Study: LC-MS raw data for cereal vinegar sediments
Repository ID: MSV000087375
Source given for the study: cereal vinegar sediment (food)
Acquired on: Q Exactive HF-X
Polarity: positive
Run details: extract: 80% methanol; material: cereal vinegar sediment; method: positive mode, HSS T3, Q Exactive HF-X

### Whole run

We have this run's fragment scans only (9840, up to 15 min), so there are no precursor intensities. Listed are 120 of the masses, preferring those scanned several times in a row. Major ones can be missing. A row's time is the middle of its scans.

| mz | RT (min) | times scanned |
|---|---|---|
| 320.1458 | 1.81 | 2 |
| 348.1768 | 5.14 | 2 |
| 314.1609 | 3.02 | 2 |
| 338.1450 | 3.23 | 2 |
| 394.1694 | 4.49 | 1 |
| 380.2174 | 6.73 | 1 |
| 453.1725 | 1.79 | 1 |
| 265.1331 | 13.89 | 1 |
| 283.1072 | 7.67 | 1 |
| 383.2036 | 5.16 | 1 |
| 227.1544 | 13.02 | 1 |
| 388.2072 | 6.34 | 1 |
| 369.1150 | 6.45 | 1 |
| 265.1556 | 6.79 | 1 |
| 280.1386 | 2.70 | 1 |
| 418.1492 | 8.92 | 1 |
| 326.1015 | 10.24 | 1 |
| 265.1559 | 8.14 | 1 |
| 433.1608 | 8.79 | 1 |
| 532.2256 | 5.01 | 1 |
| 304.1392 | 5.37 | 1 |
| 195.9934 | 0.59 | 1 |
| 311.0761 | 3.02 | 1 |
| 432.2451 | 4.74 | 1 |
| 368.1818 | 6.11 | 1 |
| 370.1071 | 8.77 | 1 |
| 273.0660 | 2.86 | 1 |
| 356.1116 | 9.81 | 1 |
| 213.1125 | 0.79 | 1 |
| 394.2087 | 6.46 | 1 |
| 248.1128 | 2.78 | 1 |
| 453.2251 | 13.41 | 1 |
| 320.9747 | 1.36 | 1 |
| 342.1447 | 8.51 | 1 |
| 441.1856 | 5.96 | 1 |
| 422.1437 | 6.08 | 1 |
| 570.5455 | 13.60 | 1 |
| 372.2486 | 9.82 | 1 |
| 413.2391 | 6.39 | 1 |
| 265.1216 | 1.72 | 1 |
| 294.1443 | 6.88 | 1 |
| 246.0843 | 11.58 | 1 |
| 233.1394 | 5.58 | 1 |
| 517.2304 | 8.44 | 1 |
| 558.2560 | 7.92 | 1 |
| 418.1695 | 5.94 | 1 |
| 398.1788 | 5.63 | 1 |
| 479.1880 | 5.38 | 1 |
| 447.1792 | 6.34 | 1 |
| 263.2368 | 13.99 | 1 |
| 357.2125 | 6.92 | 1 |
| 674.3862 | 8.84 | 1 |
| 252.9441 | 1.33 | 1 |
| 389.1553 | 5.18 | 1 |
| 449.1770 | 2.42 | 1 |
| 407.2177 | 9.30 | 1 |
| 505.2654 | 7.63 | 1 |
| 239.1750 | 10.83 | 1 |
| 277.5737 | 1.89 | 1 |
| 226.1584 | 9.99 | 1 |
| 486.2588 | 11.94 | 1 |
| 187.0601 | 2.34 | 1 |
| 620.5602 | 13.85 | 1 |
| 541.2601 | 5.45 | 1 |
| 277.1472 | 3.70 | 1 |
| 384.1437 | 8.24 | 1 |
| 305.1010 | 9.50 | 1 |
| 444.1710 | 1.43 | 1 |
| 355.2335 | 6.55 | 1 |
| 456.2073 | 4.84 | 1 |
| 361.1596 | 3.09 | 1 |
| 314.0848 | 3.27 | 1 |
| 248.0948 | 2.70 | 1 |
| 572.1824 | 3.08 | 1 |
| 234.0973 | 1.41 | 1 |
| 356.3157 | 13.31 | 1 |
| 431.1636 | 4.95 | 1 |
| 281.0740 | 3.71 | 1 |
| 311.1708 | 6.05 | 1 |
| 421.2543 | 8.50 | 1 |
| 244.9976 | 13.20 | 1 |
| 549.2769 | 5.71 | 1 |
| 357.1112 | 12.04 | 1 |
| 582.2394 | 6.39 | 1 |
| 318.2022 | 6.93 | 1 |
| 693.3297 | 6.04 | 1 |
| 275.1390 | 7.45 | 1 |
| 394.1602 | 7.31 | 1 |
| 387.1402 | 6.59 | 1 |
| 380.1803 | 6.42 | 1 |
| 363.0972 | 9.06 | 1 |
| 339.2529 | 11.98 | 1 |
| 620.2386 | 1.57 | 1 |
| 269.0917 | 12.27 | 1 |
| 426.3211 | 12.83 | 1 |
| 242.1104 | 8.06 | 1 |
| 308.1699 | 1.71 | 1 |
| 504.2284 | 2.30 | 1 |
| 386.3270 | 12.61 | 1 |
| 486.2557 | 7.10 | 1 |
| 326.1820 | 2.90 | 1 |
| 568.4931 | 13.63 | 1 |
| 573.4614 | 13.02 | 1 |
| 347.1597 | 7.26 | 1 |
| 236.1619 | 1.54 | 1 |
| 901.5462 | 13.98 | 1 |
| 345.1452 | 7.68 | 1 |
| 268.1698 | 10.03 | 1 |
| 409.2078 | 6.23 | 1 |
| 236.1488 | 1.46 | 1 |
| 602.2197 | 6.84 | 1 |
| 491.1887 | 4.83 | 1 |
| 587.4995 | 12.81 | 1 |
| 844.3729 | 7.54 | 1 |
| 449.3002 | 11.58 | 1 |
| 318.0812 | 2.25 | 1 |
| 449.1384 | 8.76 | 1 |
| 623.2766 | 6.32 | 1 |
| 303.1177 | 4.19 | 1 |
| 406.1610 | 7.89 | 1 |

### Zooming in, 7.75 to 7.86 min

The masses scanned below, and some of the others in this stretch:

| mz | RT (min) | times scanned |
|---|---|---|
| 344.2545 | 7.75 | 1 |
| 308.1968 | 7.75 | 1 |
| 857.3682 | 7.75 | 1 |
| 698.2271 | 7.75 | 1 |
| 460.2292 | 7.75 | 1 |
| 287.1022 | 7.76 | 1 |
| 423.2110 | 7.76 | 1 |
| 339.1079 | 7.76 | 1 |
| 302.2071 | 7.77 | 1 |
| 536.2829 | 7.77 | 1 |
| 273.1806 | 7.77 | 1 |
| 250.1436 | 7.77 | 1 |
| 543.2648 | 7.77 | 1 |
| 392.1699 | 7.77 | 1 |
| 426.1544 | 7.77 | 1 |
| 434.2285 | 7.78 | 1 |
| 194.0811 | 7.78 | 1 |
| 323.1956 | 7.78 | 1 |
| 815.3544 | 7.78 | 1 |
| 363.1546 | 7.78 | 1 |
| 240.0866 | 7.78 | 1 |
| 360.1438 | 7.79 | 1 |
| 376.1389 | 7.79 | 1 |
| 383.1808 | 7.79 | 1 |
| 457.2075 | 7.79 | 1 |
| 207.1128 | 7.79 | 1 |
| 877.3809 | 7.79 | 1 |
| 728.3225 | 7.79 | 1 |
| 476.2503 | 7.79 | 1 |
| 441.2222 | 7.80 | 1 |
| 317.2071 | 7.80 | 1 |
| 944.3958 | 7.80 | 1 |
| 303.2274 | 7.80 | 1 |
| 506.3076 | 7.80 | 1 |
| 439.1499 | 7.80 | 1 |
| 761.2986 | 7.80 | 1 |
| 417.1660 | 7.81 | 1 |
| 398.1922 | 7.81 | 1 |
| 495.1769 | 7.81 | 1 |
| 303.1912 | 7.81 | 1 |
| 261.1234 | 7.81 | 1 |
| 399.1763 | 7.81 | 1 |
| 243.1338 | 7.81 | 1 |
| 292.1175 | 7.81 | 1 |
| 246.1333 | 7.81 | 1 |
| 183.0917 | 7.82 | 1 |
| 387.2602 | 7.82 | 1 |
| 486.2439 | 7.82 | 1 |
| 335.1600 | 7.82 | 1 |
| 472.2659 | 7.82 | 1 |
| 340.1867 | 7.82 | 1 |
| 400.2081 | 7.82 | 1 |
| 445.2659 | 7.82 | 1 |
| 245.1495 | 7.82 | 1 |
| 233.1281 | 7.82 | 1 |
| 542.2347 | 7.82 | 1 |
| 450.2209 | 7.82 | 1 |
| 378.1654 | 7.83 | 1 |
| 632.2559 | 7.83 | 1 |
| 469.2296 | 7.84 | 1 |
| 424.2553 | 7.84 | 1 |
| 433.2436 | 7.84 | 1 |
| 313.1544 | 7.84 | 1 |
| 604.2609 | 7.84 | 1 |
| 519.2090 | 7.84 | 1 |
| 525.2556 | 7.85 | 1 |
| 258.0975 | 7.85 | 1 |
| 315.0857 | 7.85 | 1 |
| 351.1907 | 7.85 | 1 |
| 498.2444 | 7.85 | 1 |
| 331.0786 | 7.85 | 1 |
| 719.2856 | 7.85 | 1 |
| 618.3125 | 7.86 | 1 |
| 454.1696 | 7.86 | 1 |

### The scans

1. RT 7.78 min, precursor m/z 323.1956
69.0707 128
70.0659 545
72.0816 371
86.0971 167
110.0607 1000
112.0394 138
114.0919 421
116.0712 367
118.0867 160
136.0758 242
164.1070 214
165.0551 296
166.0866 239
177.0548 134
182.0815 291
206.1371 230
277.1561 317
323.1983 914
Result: Tentative composition C17H27N2O4+. Confidence 0.56.
Annotated peaks:
- m/z 69.0707 C5H9+
- m/z 70.0659 C4H8N+
- m/z 72.0816 C4H10N+
- m/z 86.0971 C5H12N+
- m/z 110.0607 C6H8NO+
- m/z 112.0394 C5H6NO2+
- m/z 114.0919 C6H12NO+
- m/z 116.0712 C5H10NO2+
- m/z 118.0867 C5H12NO2+
- m/z 136.0758 C8H10NO+ loss of C9H17NO3
- m/z 164.1070 C10H14NO+ loss of C7H13NO3
- m/z 165.0551 C9H9O3+ loss of C8H18N2O
- m/z 166.0866 C9H12NO2+ loss of C8H15NO2
- m/z 177.0548 C10H9O3+ loss of C7H18N2O
- m/z 182.0815 C9H12NO3+ loss of C8H15NO
- m/z 277.1561 C15H21N2O3+ loss of C2H6O
- m/z 323.1983 precursor

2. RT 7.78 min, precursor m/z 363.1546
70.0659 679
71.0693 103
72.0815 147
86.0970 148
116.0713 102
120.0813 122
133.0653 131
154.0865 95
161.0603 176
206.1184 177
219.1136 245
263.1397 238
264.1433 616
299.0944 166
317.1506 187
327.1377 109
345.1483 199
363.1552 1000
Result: Tentative composition C18H23N2O6+. This scan alone may not settle the call. Confidence 0.74.
Annotated peaks:
- m/z 70.0659 C4H8N+
- m/z 72.0815 C4H10N+
- m/z 86.0970 C5H12N+
- m/z 116.0713 C5H10NO2+
- m/z 120.0813 C8H10N+
- m/z 133.0653 C9H9O+
- m/z 154.0865 C8H12NO2+
- m/z 161.0603 C10H9O2+
- m/z 206.1184 C12H16NO2+ loss of C6H7NO4
- m/z 219.1136 C12H15N2O2+ loss of C6H8O4
- m/z 263.1397 C14H19N2O3+ loss of C4H4O3
- m/z 317.1506 C17H21N2O4+ loss of CH2O2
- m/z 363.1552 precursor

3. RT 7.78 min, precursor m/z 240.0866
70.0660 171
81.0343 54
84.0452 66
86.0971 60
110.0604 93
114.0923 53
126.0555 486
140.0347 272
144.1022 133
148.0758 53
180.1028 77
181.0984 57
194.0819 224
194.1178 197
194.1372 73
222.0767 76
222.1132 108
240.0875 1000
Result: Likely formula C11H13NO5 ([M+H]+, ion C11H14NO5+). Confidence 0.84.
Annotated peaks:
- m/z 70.0660 C4H8N+ loss of C7H6O5
- m/z 81.0343 C5H5O+ loss of C6H9NO4
- m/z 84.0452 C4H6NO+ loss of C7H8O4
- m/z 110.0604 C6H8NO+ loss of C5H6O4
- m/z 126.0555 C6H8NO2+ loss of C5H6O3
- m/z 140.0347 C6H6NO3+ loss of C5H8O2
- m/z 148.0758 C9H10NO+ loss of C2H4O4
- m/z 194.0819 C10H12NO3+ loss of CH2O2
- m/z 222.0767 C11H12NO4+ loss of H2O
- m/z 240.0875 precursor

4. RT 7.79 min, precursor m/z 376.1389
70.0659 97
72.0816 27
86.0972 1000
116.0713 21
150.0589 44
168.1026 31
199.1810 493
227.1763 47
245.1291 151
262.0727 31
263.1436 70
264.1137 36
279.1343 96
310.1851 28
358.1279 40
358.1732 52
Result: Small ions: 86.0972 C5H12N+, 70.0659 C4H8N+. Commonly read as 86.0972 (leucine or isoleucine immonium), though other structures fit.

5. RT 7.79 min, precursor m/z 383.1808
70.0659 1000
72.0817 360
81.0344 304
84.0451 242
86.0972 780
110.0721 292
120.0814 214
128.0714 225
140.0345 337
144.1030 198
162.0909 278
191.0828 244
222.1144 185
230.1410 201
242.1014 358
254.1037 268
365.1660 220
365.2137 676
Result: Composition C18H27N2O7+; not identified further. This ion alone may not settle the call. Confidence 0.91.
Annotated peaks:
- m/z 70.0659 C4H8N+
- m/z 72.0817 C4H10N+
- m/z 81.0344 C5H5O+
- m/z 84.0451 C4H6NO+
- m/z 86.0972 C5H12N+
- m/z 120.0814 C8H10N+
- m/z 128.0714 C6H10NO2+
- m/z 140.0345 C6H6NO3+
- m/z 144.1030 C7H14NO2+
- m/z 191.0828 C10H11N2O2+ loss of C8H16O5
- m/z 222.1144 C12H16NO3+ loss of C6H11NO4
- m/z 254.1037 C12H16NO5+ loss of C6H11NO2

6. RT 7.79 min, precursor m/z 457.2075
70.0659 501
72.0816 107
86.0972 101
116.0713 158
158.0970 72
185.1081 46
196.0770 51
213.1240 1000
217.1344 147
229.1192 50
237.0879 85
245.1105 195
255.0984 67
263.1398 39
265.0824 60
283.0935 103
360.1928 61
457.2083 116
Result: Candidate ion formulas, none certain: C23H29N4O6+, score 0.54. Top candidate: [M+H]+ of C23H28N4O6. If C23H29N4O6+: assigned ions: 360.1928 C19H26N3O4+, 283.0935 C12H15N2O6+, 265.0824 C12H13N2O5+, 255.0984 C11H15N2O5+, 237.0879 C11H13N2O4+, 229.1192 C10H17N2O4+, 217.1344 C13H17N2O+, 213.1240 C10H17N2O3+, 196.0770 C13H10NO+, 185.1081 C12H13N2+, 158.0970 C11H12N+, 116.0713 C5H10NO2+, 86.0972 C5H12N+, 72.0816 C4H10N+, 70.0659 C4H8N+.

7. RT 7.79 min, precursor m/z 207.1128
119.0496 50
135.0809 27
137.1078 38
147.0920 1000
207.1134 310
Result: Composition C11H15N2O2+; not identified further. Confidence 0.99.
Annotated peaks:
- m/z 119.0496 C8H7O+ loss of C3H8N2O
- m/z 147.0920 C9H11N2+ loss of C2H4O2
- m/z 207.1134 precursor

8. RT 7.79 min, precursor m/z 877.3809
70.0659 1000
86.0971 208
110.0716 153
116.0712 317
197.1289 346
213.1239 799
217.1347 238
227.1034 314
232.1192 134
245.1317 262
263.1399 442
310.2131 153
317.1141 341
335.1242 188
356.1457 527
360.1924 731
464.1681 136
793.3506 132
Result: Small ions: 116.0712 C5H10NO2+, 110.0716 C5H8N3+, 86.0971 C5H12N+, 70.0659 C4H8N+. Commonly read as 110.0716 (histidine immonium), 86.0971 (leucine or isoleucine immonium), 70.0659 (proline immonium), though other structures fit.

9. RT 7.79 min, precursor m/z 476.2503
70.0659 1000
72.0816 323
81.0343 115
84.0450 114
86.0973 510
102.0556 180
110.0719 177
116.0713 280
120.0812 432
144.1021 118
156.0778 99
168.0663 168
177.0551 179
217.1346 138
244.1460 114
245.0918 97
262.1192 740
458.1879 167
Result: Small ions: 168.0663 C8H10NO3+, 156.0778 C6H10N3O2+, 144.1021 C7H14NO2+, 120.0812 C8H10N+, 116.0713 C5H10NO2+, 110.0719 C5H8N3+, 102.0556 C4H8NO2+, 86.0973 C5H12N+, 84.0450 C4H6NO+, 81.0343 C5H5O+, 72.0816 C4H10N+, 70.0659 C4H8N+. Commonly read as 120.0812 (phenylalanine immonium), 110.0719 (histidine immonium), 86.0973 (leucine or isoleucine immonium), though other structures fit. Candidate ion formulas, none certain: C23H34N5O6+, score 0.12.

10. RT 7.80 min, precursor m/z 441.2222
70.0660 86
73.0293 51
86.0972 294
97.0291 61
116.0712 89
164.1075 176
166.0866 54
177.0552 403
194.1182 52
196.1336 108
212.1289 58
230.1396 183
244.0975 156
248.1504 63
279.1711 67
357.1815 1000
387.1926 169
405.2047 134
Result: Mass differences fit 3 H2O to 387.1926. Small ions: 164.1075 C10H14NO+, 116.0712 C5H10NO2+, 97.0291 C5H5O2+, 86.0972 C5H12N+, 73.0293 C3H5O2+, 70.0660 C4H8N+. Commonly read as 86.0972 (leucine or isoleucine immonium), though other structures fit. Candidate ion formulas, none certain: C21H33N2O8+, score 0.18.

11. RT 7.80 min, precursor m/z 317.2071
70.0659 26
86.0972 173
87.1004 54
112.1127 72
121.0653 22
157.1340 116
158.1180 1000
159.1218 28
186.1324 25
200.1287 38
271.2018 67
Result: Likely formula C15H28N2O5 ([M+H]+, ion C15H29N2O5+). Confidence 0.97. Class: Carboxylic acids and derivatives.
Candidates for C15H28N2O5 [M+H]+, with the chance of each:
- CC(C)CC(NC(=O)C(C)NC(CC(C)C)C(=O)O)C(=O)O (in silico): 0.09
- CCC(C)C(NC(=O)C(C)NC(CC(C)C)C(=O)O)C(=O)O (in silico): 0.04
- other: 0.87
Annotated peaks:
- m/z 86.0972 C5H12N+
- m/z 112.1127 C7H14N+
- m/z 157.1340 C8H17N2O+ loss of C7H12O4
- m/z 158.1180 C8H16NO2+ loss of C7H13NO3

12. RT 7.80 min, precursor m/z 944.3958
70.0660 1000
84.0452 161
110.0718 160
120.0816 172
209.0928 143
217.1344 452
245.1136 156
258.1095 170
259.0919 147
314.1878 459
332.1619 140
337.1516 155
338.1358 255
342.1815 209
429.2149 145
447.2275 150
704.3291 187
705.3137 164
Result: Small ions: 120.0816 C8H10N+, 110.0718 C5H8N3+, 84.0452 C4H6NO+, 70.0660 C4H8N+. Commonly read as 120.0816 (phenylalanine immonium), 110.0718 (histidine immonium), 84.0452 (glutamate or glutamine fragment), though other structures fit.

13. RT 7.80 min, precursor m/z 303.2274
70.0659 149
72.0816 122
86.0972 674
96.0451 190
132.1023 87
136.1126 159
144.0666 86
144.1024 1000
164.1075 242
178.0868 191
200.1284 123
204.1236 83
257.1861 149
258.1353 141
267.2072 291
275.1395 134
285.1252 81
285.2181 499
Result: Tentative composition C15H31N2O4+. Confidence 0.55.
Annotated peaks:
- m/z 70.0659 C4H8N+
- m/z 72.0816 C4H10N+
- m/z 86.0972 C5H12N+
- m/z 96.0451 C5H6NO+
- m/z 132.1023 C6H14NO2+ loss of C9H17NO2
- m/z 136.1126 C9H14N+
- m/z 144.0666 C6H10NO3+ loss of C9H21NO
- m/z 144.1024 C7H14NO2+ loss of C8H17NO2
- m/z 164.1075 C10H14NO+
- m/z 200.1284 C10H18NO3+ loss of C5H13NO
- m/z 204.1236 C9H18NO4+ loss of C6H13N
- m/z 267.2072 C15H27N2O2+ loss of 2 H2O
- m/z 285.2181 C15H29N2O3+ loss of H2O

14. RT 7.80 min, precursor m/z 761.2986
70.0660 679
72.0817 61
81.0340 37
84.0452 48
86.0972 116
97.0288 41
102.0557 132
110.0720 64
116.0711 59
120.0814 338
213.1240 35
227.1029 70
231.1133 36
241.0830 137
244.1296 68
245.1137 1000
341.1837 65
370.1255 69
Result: Small ions: 120.0814 C8H10N+, 116.0711 C5H10NO2+, 110.0720 C5H8N3+, 102.0557 C4H8NO2+, 86.0972 C5H12N+, 72.0817 C4H10N+, 70.0660 C4H8N+. Commonly read as 120.0814 (phenylalanine immonium), 70.0660 (proline immonium), though other structures fit.

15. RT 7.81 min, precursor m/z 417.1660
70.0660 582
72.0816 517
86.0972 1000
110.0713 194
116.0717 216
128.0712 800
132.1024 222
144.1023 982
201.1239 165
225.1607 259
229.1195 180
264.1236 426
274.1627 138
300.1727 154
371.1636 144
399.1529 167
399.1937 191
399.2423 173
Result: Candidate ion formulas, none certain: C21H25N2O7+, score 0.86. Top candidate: [M+H]+ of C21H24N2O7. If C21H25N2O7+: assigned ions: 264.1236 C14H18NO4+, 229.1195 C10H17N2O4+, 201.1239 C9H17N2O3+, 144.1023 C7H14NO2+, 132.1024 C6H14NO2+, 128.0712 C6H10NO2+, 116.0717 C5H10NO2+, 86.0972 C5H12N+, 72.0816 C4H10N+, 70.0660 C4H8N+.

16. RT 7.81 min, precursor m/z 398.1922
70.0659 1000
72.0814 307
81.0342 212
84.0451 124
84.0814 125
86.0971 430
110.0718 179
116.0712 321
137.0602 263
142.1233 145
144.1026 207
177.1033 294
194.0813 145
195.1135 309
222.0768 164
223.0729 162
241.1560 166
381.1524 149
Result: Tentative composition C18H28N3O7+. Confidence 0.57.
Annotated peaks:
- m/z 70.0659 C4H8N+
- m/z 72.0814 C4H10N+
- m/z 81.0342 C5H5O+
- m/z 84.0451 C4H6NO+
- m/z 84.0814 C5H10N+
- m/z 86.0971 C5H12N+
- m/z 110.0718 C5H8N3+
- m/z 116.0712 C5H10NO2+
- m/z 137.0602 C8H9O2+
- m/z 142.1233 C8H16NO+
- m/z 144.1026 C7H14NO2+
- m/z 177.1033 C10H13N2O+
- m/z 194.0813 C10H12NO3+
- m/z 195.1135 C10H15N2O2+
- m/z 222.0768 C11H12NO4+ loss of C7H16N2O3
- m/z 223.0729 C10H11N2O4+ loss of C8H17NO3
- m/z 241.1560 C12H21N2O3+ loss of C6H7NO4

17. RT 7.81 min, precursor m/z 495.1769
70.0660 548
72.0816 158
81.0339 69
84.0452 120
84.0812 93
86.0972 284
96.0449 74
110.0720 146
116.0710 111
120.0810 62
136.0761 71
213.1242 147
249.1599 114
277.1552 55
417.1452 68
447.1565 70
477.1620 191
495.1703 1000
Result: Small ions: 136.0761 C8H10NO+, 120.0810 C8H10N+, 116.0710 C5H10NO2+, 110.0720 C5H8N3+, 96.0449 C5H6NO+, 86.0972 C5H12N+, 84.0812 C5H10N+, 84.0452 C4H6NO+, 81.0339 C5H5O+, 72.0816 C4H10N+, 70.0660 C4H8N+. Commonly read as 110.0720 (histidine immonium), 86.0972 (leucine or isoleucine immonium), 84.0812 (lysine or pipecolate immonium), though other structures fit.

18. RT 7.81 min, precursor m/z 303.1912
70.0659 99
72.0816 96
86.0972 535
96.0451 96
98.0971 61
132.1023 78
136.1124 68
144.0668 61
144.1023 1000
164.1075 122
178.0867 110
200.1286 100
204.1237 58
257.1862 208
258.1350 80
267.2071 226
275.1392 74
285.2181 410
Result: Likely formula C14H26N2O5 ([M+H]+, ion C14H27N2O5+). Confidence 0.99. Class: Carboxylic acids and derivatives.
Candidates for C14H26N2O5 [M+H]+, with the chance of each:
- CC(C)CC(NCC(=O)NC(CC(C)C)C(=O)O)C(=O)O (in silico): 0.07
- CCC(C)C(NC(=O)CNC(CC(C)C)C(=O)O)C(=O)O (in silico): 0.04
- CCC(C)C(NCC(=O)NC(CC(C)C)C(=O)O)C(=O)O (in silico): 0.03
- other: 0.86
Annotated peaks:
- m/z 70.0659 C4H8N+
- m/z 72.0816 C4H10N+
- m/z 86.0972 C5H12N+
- m/z 96.0451 C5H6NO+
- m/z 98.0971 C6H12N+
- m/z 132.1023 C6H14NO2+ loss of C8H13NO3
- m/z 136.1124 C9H14N+ loss of C5H13NO5
- m/z 144.0668 C6H10NO3+ loss of C8H17NO2
- m/z 144.1023 C7H14NO2+ loss of C7H13NO3
- m/z 164.1075 C10H14NO+
- m/z 200.1286 C10H18NO3+ loss of C4H9NO2
- m/z 204.1237 C9H18NO4+ loss of C5H9NO
- m/z 257.1862 C13H25N2O3+ loss of CH2O2
- m/z 258.1350 C12H20NO5+ loss of C2H7N

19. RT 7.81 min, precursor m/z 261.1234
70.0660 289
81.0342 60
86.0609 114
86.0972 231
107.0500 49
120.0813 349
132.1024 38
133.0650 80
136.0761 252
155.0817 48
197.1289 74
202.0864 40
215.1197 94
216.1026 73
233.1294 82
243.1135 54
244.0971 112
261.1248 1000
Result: Composition C14H17N2O3+; not identified further. Confidence 1.00. Class: Carboxylic acids and derivatives.
Annotated peaks:
- m/z 70.0660 C4H8N+ loss of C10H9NO3
- m/z 81.0342 C5H5O+ loss of C9H12N2O2
- m/z 86.0609 C4H8NO+ loss of C10H9NO2
- m/z 86.0972 C5H12N+ loss of C9H5NO3
- m/z 107.0500 C7H7O+ loss of C7H10N2O2
- m/z 120.0813 C8H10N+ loss of C6H7NO3
- m/z 133.0650 C9H9O+ loss of C5H8N2O2
- m/z 136.0761 C8H10NO+ loss of C6H7NO2
- m/z 155.0817 C7H11N2O2+ loss of C7H6O
- m/z 202.0864 C12H12NO2+ loss of C2H5NO
- m/z 215.1197 C13H15N2O+ loss of CH2O2
- m/z 216.1026 C13H14NO2+ loss of CH3NO
- m/z 233.1294 C13H17N2O2+ loss of CO
- m/z 243.1135 C14H15N2O2+ loss of H2O
- m/z 244.0971 C14H14NO3+ loss of NH3
- m/z 261.1248 precursor

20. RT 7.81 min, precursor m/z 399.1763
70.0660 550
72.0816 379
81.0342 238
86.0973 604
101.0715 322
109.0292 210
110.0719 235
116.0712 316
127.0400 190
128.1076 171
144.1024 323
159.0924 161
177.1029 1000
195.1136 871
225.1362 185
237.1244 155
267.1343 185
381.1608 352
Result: Mass differences fit C5H8O4 to 267.1343, C6H10O5 to 237.1244. Small ions: 159.0924 C10H11N2+, 144.1024 C7H14NO2+, 128.1076 C7H14NO+, 127.0400 C6H7O3+, 116.0712 C5H10NO2+, 110.0719 C5H8N3+, 109.0292 C6H5O2+, 101.0715 C4H9N2O+, 86.0973 C5H12N+, 81.0342 C5H5O+, 72.0816 C4H10N+, 70.0660 C4H8N+. Commonly read as 159.0924 (tryptophan immonium), 110.0719 (histidine immonium), 86.0973 (leucine or isoleucine immonium), though other structures fit. Candidate ion formulas, none certain: C18H27N2O8+, score 0.40.

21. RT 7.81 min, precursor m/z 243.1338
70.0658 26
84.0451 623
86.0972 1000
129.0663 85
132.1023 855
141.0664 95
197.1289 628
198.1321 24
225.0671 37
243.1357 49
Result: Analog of Pyroglutamylvaline (CC(C)C(NC(=O)C1CCC(=O)N1)C(=O)O); mass difference +14.0157, +CH2. Formula C11H18N2O4, [M+H]+. Suggests one more CH2 (methylated form or homolog). The scaffold is a hypothesis.
Annotated peaks:
- m/z 70.0658 C4H8N+ loss of C7H11NO4
- m/z 84.0451 C4H6NO+ loss of C7H13NO3
- m/z 86.0972 C5H12N+ loss of C6H7NO4
- m/z 129.0663 C5H9N2O2+ loss of C6H10O2
- m/z 132.1023 C6H14NO2+ loss of C5H5NO2
- m/z 197.1289 C10H17N2O2+ loss of CH2O2
- m/z 243.1357 precursor

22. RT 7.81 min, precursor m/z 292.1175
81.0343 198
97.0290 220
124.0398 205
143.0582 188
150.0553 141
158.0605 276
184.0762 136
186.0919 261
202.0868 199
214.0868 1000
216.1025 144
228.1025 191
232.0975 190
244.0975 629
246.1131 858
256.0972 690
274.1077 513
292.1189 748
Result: Likely formula C15H17NO5 ([M+H]+, ion C15H18NO5+). Confidence 0.85.
Annotated peaks:
- m/z 81.0343 C5H5O+
- m/z 97.0290 C5H5O2+ loss of C10H13NO3
- m/z 124.0398 C6H6NO2+ loss of C9H12O3
- m/z 150.0553 C8H8NO2+ loss of C7H10O3
- m/z 158.0605 C10H8NO+ loss of C5H10O4
- m/z 184.0762 C12H10NO+ loss of C3H8O4
- m/z 186.0919 C12H12NO+ loss of C3H6O4
- m/z 202.0868 C12H12NO2+ loss of C3H6O3
- m/z 214.0868 C13H12NO2+ loss of C2H6O3
- m/z 216.1025 C13H14NO2+ loss of C2H4O3
- m/z 228.1025 C14H14NO2+ loss of CH2O2 + H2O
- m/z 232.0975 C13H14NO3+ loss of C2H4O2
- m/z 244.0975 C14H14NO3+ loss of CH4O2
- m/z 246.1131 C14H16NO3+ loss of CH2O2
- m/z 256.0972 C15H14NO3+ loss of 2 H2O
- m/z 274.1077 C15H16NO4+ loss of H2O
- m/z 292.1189 precursor

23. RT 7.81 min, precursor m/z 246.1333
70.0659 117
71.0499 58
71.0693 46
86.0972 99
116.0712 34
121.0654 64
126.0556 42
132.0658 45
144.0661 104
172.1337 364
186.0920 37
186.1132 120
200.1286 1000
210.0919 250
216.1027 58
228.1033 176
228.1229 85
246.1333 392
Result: Likely formula C11H19NO5 ([M+H]+, ion C11H20NO5+). Confidence 1.00. Class: Carboxylic acids and derivatives.
Annotated peaks:
- m/z 70.0659 C4H8N+ loss of C7H12O5
- m/z 71.0499 C4H7O+ loss of C7H13NO4
- m/z 86.0972 C5H12N+ loss of C6H8O5
- m/z 121.0654 C8H9O+
- m/z 126.0556 C6H8NO2+ loss of C5H12O3
- m/z 132.0658 C5H10NO3+ loss of C6H10O2
- m/z 144.0661 C6H10NO3+ loss of C5H10O2
- m/z 172.1337 C9H18NO2+ loss of C2H2O3
- m/z 186.1132 C9H16NO3+ loss of C2H4O2
- m/z 200.1286 C10H18NO3+ loss of CH2O2
- m/z 246.1333 precursor

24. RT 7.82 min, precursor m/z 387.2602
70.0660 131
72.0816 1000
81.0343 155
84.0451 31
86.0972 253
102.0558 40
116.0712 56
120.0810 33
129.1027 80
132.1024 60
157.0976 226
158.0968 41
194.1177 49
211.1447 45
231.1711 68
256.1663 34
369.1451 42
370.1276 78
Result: Likely formula C18H34N4O5 ([M+H]+, ion C18H35N4O5+). Confidence 0.98.
Annotated peaks:
- m/z 70.0660 C4H8N+
- m/z 72.0816 C4H10N+
- m/z 81.0343 C5H5O+
- m/z 86.0972 C5H12N+
- m/z 116.0712 C5H10NO2+
- m/z 129.1027 C6H13N2O+
- m/z 132.1024 C6H14NO2+
- m/z 157.0976 C7H13N2O2+
- m/z 158.0968 C11H12N+
- m/z 194.1177 C11H16NO2+ loss of C7H19N3O3
- m/z 211.1447 C11H19N2O2+ loss of C7H16N2O3
- m/z 231.1711 C11H23N2O3+ loss of C7H12N2O2

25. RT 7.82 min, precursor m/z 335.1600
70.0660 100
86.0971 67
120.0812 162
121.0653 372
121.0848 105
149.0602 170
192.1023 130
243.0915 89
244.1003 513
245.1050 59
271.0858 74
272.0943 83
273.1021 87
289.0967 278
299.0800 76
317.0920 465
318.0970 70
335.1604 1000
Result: Likely formula C17H22N2O5 ([M+H]+, ion C17H23N2O5+). Confidence 0.72.
Annotated peaks:
- m/z 70.0660 C4H8N+
- m/z 86.0971 C5H12N+
- m/z 120.0812 C8H10N+
- m/z 121.0653 C8H9O+
- m/z 149.0602 C9H9O2+ loss of C8H14N2O3
- m/z 192.1023 C11H14NO2+ loss of C6H9NO3
- m/z 244.1003 C17H12N2+•
- m/z 271.0858 C15H13NO4+•
- m/z 289.0967 C15H15NO5+•
- m/z 335.1604 precursor

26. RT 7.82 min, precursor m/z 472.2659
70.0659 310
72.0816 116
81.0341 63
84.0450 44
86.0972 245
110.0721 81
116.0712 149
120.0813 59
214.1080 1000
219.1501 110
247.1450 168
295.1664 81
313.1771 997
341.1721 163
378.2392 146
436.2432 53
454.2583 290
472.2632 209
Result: Likely formula C22H37N3O8 ([M+H]+, ion C22H38N3O8+). Confidence 0.84. Class: Carboxylic acids and derivatives.
Annotated peaks:
- m/z 70.0659 C4H8N+
- m/z 72.0816 C4H10N+
- m/z 81.0341 C5H5O+
- m/z 84.0450 C4H6NO+
- m/z 86.0972 C5H12N+
- m/z 110.0721 C5H8N3+
- m/z 116.0712 C5H10NO2+
- m/z 120.0813 C8H10N+
- m/z 214.1080 C10H16NO4+
- m/z 219.1501 C13H19N2O+
- m/z 247.1450 C14H19N2O2+
- m/z 295.1664 C15H23N2O4+ loss of C7H15NO4
- m/z 313.1771 C15H25N2O5+ loss of C7H13NO3
- m/z 341.1721 C16H25N2O6+ loss of C6H13NO2
- m/z 454.2583 C22H36N3O7+ loss of H2O
- m/z 472.2632 precursor

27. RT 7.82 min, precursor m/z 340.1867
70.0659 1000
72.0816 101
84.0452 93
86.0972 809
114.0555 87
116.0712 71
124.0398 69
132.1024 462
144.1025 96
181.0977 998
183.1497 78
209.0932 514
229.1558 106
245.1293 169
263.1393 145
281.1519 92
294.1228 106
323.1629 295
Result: Likely formula C16H25N3O5 ([M+H]+, ion C16H26N3O5+). Confidence 0.74.
Candidates for C16H25N3O5 [M+H]+, with the chance of each:
- CCC(C)C(NC(=O)C1CCC(=O)N1)C(=O)N1CCCC1C(=O)O: 0.06
- CC(C)CC(NC(=O)C1CCCN1C(=O)C1CCC(=O)N1)C(=O)O (in silico): 0.03
- CCC(C)C(NC(=O)C1CCCN1C(=O)C1CCC(=O)N1)C(=O)O (in silico): 0.03
- other: 0.88
Annotated peaks:
- m/z 70.0659 C4H8N+
- m/z 72.0816 C4H10N+
- m/z 84.0452 C4H6NO+
- m/z 86.0972 C5H12N+
- m/z 114.0555 C5H8NO2+
- m/z 116.0712 C5H10NO2+
- m/z 124.0398 C6H6NO2+
- m/z 132.1024 C6H14NO2+
- m/z 144.1025 C7H14NO2+ loss of C9H12N2O3
- m/z 181.0977 C9H13N2O2+ loss of C7H13NO3
- m/z 183.1497 C10H19N2O+ loss of C6H7NO4
- m/z 209.0932 C10H13N2O3+ loss of C6H13NO2
- m/z 229.1558 C11H21N2O3+ loss of C5H5NO2
- m/z 245.1293 C14H17N2O2+
- m/z 263.1393 C14H19N2O3+ loss of C2H7NO2
- m/z 294.1228 C14H18N2O5+•

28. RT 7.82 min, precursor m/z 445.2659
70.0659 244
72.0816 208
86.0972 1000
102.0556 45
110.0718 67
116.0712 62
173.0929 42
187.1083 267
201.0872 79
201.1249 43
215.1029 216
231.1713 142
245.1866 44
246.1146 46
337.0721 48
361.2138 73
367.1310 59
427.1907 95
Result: Likely formula C20H36N4O7 ([M+H]+, ion C20H37N4O7+). Confidence 0.99.
Annotated peaks:
- m/z 70.0659 C4H8N+
- m/z 72.0816 C4H10N+
- m/z 86.0972 C5H12N+
- m/z 102.0556 C4H8NO2+
- m/z 110.0718 C5H8N3+
- m/z 116.0712 C5H10NO2+
- m/z 173.0929 C7H13N2O3+
- m/z 187.1083 C8H15N2O3+
- m/z 201.0872 C8H13N2O4+
- m/z 201.1249 C9H17N2O3+
- m/z 215.1029 C9H15N2O4+
- m/z 231.1713 C11H23N2O3+
- m/z 245.1866 C12H25N2O3+

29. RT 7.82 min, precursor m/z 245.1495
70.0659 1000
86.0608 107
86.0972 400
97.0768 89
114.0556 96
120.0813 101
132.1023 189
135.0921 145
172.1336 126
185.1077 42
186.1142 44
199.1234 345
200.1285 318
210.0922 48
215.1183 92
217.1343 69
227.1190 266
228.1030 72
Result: Likely formula C11H20N2O4 ([M+H]+, ion C11H21N2O4+). Confidence 0.80. Class: Carboxylic acids and derivatives.
Annotated peaks:
- m/z 70.0659 C4H8N+ loss of C7H13NO4
- m/z 86.0608 C4H8NO+ loss of C7H13NO3
- m/z 86.0972 C5H12N+ loss of C6H9NO4
- m/z 97.0768 C5H9N2+ loss of C6H12O4
- m/z 114.0556 C5H8NO2+ loss of C6H13NO2
- m/z 120.0813 C8H10N+
- m/z 132.1023 C6H14NO2+ loss of C5H7NO2
- m/z 135.0921 C8H11N2+
- m/z 172.1336 C9H18NO2+ loss of C2H3NO2
- m/z 186.1142 C9H16NO3+ loss of C2H5NO
- m/z 200.1285 C10H18NO3+ loss of CH3NO

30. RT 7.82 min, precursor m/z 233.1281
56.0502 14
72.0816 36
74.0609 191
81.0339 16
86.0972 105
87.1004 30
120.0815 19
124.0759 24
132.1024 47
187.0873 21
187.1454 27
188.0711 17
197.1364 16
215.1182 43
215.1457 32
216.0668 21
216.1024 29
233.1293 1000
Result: Composition C13H17N2O2+; not identified further. Confidence 0.96.
Annotated peaks:
- m/z 56.0502 C3H6N+ loss of C10H11NO2
- m/z 72.0816 C4H10N+ loss of C9H7NO2
- m/z 74.0609 C3H8NO+ loss of C10H9NO
- m/z 81.0339 C5H5O+ loss of C8H12N2O
- m/z 86.0972 C5H12N+ loss of C8H5NO2
- m/z 120.0815 C8H10N+ loss of C5H7NO2
- m/z 124.0759 C7H10NO+ loss of C6H7NO
- m/z 187.0873 C11H11N2O+ loss of C2H6O
- m/z 188.0711 C11H10NO2+ loss of C2H7N
- m/z 215.1182 C13H15N2O+ loss of H2O
- m/z 216.1024 C13H14NO2+ loss of NH3
- m/z 233.1293 precursor

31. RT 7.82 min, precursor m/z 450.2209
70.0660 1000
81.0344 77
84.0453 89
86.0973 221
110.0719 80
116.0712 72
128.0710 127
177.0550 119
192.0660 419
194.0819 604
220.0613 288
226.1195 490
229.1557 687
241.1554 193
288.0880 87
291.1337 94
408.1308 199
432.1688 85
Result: Composition C20H33N3NaO7+; not identified further. This ion alone may not settle the call. Confidence 0.97.
Annotated peaks:
- m/z 70.0660 C4H8N+
- m/z 81.0344 C5H5O+
- m/z 84.0453 C4H6NO+
- m/z 86.0973 C5H12N+
- m/z 110.0719 C5H8N3+
- m/z 116.0712 C5H10NO2+
- m/z 128.0710 C6H10NO2+
- m/z 177.0550 C10H9O3+
- m/z 192.0660 C10H10NO3+
- m/z 194.0819 C10H12NO3+
- m/z 220.0613 C11H10NO4+
- m/z 226.1195 C10H16N3O3+
- m/z 229.1557 C11H21N2O3+
- m/z 241.1554 C12H21N2O3+
- m/z 291.1337 C13H20N2NaO4+ loss of C7H13NO3

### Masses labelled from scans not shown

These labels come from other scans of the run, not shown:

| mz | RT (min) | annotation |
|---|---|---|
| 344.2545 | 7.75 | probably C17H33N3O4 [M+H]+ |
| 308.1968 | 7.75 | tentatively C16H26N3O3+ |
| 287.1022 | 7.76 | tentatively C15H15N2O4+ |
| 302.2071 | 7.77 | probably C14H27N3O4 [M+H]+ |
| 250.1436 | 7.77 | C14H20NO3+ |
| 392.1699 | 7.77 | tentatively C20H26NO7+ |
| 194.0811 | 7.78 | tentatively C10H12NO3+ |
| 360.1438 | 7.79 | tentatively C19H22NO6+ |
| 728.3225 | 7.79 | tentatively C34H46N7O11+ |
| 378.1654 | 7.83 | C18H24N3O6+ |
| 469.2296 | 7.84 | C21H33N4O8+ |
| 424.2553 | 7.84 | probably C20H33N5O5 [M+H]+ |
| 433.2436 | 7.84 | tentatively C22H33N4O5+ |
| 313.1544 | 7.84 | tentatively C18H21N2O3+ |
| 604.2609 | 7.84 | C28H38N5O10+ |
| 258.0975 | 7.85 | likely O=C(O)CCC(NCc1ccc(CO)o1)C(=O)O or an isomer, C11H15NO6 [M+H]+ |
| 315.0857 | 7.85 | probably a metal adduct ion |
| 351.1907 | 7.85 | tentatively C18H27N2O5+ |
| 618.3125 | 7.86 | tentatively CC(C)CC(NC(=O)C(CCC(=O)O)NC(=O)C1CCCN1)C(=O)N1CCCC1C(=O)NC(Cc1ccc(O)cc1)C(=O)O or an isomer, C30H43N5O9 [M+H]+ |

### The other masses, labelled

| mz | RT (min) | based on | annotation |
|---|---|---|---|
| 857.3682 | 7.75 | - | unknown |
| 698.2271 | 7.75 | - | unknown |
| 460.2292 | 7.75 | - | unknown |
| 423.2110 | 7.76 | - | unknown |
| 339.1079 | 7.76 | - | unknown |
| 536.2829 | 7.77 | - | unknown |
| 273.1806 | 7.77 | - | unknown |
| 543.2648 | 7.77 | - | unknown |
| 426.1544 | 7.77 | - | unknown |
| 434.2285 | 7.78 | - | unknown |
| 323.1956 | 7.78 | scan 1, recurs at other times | tentatively C17H27N2O4+ (perhaps background, or a peak's tail) |
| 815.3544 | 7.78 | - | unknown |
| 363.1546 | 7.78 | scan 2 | tentatively C18H23N2O6+ |
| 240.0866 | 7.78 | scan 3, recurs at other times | probably C11H13NO5 [M+H]+ (perhaps background, or a peak's tail) |
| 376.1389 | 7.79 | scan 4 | unknown |
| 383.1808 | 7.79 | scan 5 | probably C18H27N2O7+ |
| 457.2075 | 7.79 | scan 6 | unknown |
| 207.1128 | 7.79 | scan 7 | C11H15N2O2+ |
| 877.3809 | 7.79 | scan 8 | unknown |
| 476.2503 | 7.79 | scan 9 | unknown |
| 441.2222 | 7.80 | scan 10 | unknown |
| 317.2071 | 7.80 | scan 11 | probably C15H28N2O5 [M+H]+ |
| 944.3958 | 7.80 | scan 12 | unknown |
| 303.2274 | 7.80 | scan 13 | tentatively C15H31N2O4+ |
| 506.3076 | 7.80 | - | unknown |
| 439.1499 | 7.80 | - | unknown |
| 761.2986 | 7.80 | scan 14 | unknown |
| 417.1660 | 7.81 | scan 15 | unknown |
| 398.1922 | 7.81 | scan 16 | tentatively C18H28N3O7+ |
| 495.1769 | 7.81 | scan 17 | unknown |
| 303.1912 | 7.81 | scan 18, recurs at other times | probably C14H26N2O5 [M+H]+ (perhaps background, or a peak's tail) |
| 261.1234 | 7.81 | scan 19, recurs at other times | C14H17N2O3+ (perhaps background, or a peak's tail) |
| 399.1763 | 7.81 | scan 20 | unknown |
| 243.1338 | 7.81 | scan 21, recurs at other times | probably C11H18N2O4 [M+H]+ (perhaps background, or a peak's tail) |
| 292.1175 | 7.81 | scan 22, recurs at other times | probably C15H17NO5 [M+H]+ (perhaps background, or a peak's tail) |
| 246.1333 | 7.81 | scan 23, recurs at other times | probably C11H19NO5 [M+H]+ (perhaps background, or a peak's tail) |
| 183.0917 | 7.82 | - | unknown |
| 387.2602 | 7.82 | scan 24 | probably C18H34N4O5 [M+H]+ |
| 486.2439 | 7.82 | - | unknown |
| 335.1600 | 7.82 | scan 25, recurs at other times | probably C17H22N2O5 [M+H]+ (perhaps background, or a peak's tail) |
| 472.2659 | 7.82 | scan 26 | probably C22H37N3O8 [M+H]+ |
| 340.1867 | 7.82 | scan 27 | probably C16H25N3O5 [M+H]+ |
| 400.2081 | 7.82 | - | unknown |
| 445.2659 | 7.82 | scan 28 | probably C20H36N4O7 [M+H]+ |
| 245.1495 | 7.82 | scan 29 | probably C11H20N2O4 [M+H]+ |
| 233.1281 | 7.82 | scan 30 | C13H17N2O2+ |
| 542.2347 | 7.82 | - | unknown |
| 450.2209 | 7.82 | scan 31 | probably C20H33N3NaO7+ |
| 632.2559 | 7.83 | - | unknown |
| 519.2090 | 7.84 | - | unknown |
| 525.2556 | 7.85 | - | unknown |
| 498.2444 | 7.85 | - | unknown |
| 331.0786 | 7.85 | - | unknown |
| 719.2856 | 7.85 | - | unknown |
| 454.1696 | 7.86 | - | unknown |